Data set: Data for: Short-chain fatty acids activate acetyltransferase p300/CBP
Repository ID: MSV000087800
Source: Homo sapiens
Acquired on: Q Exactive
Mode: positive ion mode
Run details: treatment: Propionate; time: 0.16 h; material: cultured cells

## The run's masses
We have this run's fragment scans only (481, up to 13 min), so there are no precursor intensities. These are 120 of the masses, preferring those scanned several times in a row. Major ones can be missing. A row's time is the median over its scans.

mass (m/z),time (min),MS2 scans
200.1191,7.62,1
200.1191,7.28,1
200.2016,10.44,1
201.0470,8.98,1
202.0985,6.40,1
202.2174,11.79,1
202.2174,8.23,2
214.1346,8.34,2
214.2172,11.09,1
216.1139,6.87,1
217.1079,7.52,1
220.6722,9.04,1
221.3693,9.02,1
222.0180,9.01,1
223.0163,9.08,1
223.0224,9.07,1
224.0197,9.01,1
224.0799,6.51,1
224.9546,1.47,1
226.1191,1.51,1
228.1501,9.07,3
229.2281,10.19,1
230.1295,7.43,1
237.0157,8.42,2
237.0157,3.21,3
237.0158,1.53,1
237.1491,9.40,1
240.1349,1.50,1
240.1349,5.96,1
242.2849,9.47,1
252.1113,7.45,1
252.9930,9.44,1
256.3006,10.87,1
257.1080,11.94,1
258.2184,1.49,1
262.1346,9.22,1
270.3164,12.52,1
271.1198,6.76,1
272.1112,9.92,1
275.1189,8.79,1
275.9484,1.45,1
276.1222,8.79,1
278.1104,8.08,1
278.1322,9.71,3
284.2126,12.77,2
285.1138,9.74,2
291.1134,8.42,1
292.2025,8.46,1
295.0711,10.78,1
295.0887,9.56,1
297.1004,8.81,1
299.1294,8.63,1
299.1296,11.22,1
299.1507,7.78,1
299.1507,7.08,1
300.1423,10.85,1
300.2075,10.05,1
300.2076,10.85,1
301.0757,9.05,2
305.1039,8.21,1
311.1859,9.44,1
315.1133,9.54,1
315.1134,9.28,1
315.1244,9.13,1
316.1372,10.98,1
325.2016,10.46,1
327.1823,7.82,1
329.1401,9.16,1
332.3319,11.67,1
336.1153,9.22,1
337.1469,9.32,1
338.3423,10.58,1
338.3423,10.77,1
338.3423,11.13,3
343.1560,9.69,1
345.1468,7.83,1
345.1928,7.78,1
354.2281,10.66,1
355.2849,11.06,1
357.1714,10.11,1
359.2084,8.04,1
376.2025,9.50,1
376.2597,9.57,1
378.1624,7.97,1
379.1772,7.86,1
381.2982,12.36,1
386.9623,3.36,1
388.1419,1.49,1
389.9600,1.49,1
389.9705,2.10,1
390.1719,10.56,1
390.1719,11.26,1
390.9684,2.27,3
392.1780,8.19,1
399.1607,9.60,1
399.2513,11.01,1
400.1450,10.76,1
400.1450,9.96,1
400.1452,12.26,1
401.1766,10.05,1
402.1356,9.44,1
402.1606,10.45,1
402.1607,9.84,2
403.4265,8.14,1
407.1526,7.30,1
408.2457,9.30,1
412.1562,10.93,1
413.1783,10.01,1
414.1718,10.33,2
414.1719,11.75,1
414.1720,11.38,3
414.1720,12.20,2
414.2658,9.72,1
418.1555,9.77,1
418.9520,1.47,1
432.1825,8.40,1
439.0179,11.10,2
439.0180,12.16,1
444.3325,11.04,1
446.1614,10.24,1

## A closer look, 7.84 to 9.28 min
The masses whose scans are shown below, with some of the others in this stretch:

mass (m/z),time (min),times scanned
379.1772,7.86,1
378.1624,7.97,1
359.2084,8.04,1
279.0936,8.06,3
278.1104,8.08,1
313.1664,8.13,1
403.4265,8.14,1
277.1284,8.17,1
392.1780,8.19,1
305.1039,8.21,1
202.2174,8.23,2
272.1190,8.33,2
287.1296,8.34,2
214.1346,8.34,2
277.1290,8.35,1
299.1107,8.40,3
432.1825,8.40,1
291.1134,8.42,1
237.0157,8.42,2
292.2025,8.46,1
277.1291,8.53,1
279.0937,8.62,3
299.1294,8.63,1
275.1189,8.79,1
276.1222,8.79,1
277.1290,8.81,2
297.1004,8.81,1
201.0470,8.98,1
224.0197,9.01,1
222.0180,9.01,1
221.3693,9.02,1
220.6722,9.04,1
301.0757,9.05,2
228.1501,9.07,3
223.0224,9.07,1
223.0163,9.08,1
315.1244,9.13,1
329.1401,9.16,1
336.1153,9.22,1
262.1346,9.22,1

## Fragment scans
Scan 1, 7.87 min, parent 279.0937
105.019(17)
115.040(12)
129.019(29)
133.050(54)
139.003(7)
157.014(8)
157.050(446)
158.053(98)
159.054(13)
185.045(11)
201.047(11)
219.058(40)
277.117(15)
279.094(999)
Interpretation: Best ion formula, uncertain: C18H16OP+.

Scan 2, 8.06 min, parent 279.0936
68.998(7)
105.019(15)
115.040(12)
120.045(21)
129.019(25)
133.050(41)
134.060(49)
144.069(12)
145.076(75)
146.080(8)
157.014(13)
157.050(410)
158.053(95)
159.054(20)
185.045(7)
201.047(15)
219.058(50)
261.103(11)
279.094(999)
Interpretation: Best ion formula, uncertain: C18H16OP+.

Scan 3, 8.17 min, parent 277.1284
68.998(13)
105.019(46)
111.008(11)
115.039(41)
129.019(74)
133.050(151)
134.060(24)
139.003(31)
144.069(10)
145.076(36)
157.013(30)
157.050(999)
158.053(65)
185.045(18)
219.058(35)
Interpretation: Putatively Triethyl citrate (C12H20O7, [M+H]+): CCOC(=O)CC(O)(CC(=O)OCC)C(=O)OCC Stereochemistry is not determined.

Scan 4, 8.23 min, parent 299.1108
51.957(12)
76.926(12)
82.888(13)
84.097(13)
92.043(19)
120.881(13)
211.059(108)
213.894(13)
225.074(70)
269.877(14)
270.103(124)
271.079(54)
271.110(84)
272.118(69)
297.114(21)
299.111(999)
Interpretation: Ion formula C12H20NaO7+; adduct and structure open.

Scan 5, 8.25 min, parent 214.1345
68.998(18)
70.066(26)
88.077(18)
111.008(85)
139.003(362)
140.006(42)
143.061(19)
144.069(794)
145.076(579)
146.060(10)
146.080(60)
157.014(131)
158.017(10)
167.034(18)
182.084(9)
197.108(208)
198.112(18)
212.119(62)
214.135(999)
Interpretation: Ion C13H16N3+, likely [M+H]+ of C13H15N3; structure open. (p = 0.99)

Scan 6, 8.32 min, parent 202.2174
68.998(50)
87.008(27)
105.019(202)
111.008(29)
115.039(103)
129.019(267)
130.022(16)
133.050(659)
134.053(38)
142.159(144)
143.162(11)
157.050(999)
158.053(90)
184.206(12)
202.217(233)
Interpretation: Best ion formula, uncertain: C12H28NO+. This scan alone may not settle the call. Some main peaks are unassigned, so the spectrum may be mixed.

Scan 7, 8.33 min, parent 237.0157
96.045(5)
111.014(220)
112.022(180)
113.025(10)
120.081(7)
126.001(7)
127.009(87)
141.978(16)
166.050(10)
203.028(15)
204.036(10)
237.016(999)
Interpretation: Ion C10H9N2OS2+, likely [M+H]+ of C10H8N2OS2; structure open. (p = 0.98) Class: Pyridines and derivatives.

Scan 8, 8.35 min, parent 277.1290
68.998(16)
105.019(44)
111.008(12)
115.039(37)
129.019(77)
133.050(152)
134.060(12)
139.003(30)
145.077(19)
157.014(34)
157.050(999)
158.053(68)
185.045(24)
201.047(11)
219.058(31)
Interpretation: Neutral formula C12H20O7 ([M+H]+); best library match Triethyl citrate, SMILES CCOC(=O)CC(O)(CC(=O)OCC)C(=O)OCC.

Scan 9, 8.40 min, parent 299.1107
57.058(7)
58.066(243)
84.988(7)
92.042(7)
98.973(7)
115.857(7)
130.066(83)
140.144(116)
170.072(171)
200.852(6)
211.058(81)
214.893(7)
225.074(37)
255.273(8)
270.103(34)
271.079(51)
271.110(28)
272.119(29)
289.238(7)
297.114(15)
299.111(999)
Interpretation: Ion formula C12H20NaO7+; adduct and structure open.

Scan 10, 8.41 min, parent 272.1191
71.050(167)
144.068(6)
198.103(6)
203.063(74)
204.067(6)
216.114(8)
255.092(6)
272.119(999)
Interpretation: Ion formula C18H14N3+; adduct and structure open. This scan alone may not settle the call.

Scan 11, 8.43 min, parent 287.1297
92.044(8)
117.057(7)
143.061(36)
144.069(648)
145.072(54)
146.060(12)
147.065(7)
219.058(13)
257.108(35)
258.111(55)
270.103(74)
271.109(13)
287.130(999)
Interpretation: Best ion formula, uncertain: C18H15N4+. (p = 0.64)

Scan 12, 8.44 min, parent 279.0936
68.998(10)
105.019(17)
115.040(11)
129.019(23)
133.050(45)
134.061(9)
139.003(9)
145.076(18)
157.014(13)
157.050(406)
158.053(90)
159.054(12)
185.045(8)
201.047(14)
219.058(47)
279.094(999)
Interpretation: Best ion formula, uncertain: C18H16OP+.

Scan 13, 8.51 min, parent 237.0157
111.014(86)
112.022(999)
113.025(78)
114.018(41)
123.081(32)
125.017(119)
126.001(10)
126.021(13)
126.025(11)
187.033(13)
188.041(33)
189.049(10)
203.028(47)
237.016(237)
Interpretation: Assigned ions: 203.028 C10H7N2OS+, 125.017 C5H5N2S+, 112.022 C5H6NS+. Ion C10H9N2OS2+, likely [M+H]+ of C10H8N2OS2; structure open. (p = 0.95).
Candidates for C10H8N2OS2 [M+H]+, with the chance of each:
  46% 2-(pyridin-2-yldisulfanyl)pyridin-3-ol, Oc1cccnc1SSc1ccccn1
  13% 6-(pyridin-2-yldisulfanyl)pyridin-3-ol, Oc1ccc(SSc2ccccn2)nc1
  41% something else

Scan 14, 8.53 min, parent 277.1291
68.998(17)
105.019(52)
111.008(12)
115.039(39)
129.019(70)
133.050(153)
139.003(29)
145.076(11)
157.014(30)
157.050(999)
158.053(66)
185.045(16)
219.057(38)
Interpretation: Putatively Triethyl citrate (C12H20O7, [M+H]+): CCOC(=O)CC(O)(CC(=O)OCC)C(=O)OCC Stereochemistry is not determined.

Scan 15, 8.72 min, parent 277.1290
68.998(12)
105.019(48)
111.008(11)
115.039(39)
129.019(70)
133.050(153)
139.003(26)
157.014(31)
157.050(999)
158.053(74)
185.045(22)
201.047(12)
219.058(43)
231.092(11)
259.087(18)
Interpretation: Neutral formula C12H20O7 ([M+H]+); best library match Triethyl citrate, SMILES CCOC(=O)CC(O)(CC(=O)OCC)C(=O)OCC.

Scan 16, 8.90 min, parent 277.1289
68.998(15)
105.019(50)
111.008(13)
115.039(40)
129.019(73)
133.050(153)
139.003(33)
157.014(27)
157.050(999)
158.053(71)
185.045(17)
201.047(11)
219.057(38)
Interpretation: Peaks explained: 157.050 C7H9O4+, 133.050 C5H9O4+. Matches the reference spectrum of Triethyl citrate. Formula C12H20O7, ion [M+H]+, structure CCOC(=O)CC(O)(CC(=O)OCC)C(=O)OCC.

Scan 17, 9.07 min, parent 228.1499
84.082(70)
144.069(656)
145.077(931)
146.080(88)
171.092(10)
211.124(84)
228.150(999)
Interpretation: Ion C14H18N3+, likely [M+H]+ of C14H17N3; structure open. (p = 0.99) Class: Quinolines and derivatives.

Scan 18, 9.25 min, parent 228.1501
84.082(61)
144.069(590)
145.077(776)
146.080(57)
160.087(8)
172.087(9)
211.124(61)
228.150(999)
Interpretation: Assigned ions: 211.124 C14H15N2+, 145.077 C9H9N2+, 84.082 C5H10N+. Ion C14H18N3+, likely [M+H]+ of C14H17N3; structure open. (p = 0.99) Class: Quinolines and derivatives.

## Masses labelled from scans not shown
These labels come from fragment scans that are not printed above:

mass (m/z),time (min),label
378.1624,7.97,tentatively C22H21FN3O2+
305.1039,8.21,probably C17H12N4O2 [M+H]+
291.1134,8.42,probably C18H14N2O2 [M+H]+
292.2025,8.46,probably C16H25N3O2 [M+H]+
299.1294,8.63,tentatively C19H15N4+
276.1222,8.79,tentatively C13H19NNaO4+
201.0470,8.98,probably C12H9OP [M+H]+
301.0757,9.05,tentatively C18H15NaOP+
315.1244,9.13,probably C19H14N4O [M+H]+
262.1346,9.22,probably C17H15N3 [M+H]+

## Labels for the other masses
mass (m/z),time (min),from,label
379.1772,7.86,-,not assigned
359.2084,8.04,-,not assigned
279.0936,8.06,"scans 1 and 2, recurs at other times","tentatively C18H16OP+ (perhaps background, or a peak's tail)"
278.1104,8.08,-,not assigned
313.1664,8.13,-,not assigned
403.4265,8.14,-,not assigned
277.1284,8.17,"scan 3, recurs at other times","putatively Triethyl citrate, C12H20O7 [M+H]+, usually a lab contaminant (perhaps background, or a peak's tail)"
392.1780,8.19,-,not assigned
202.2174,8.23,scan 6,tentatively C12H28NO+ (the spectrum may be mixed)
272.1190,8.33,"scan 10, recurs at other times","probably C18H14N3+ (perhaps background, or a peak's tail)"
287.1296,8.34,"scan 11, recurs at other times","tentatively C18H15N4+ (perhaps background, or a peak's tail)"
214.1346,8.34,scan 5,probably C13H15N3 [M+H]+
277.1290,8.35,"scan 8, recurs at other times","putatively Triethyl citrate, C12H20O7 [M+H]+, usually a lab contaminant (perhaps background, or a peak's tail)"
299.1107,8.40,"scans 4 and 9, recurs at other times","probably C12H20NaO7+ (perhaps background, or a peak's tail)"
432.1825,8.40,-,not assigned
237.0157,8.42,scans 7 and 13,probably C10H8N2OS2 [M+H]+
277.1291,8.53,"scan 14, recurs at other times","putatively Triethyl citrate, C12H20O7 [M+H]+, usually a lab contaminant (perhaps background, or a peak's tail)"
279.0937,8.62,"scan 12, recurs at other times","tentatively C18H16OP+ (perhaps background, or a peak's tail)"
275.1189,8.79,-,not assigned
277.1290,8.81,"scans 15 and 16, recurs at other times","putatively Triethyl citrate, C12H20O7 [M+H]+, usually a lab contaminant (perhaps background, or a peak's tail)"
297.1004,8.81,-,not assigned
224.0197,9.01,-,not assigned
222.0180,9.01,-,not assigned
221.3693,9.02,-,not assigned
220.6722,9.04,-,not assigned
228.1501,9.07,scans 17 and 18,probably C14H17N3 [M+H]+
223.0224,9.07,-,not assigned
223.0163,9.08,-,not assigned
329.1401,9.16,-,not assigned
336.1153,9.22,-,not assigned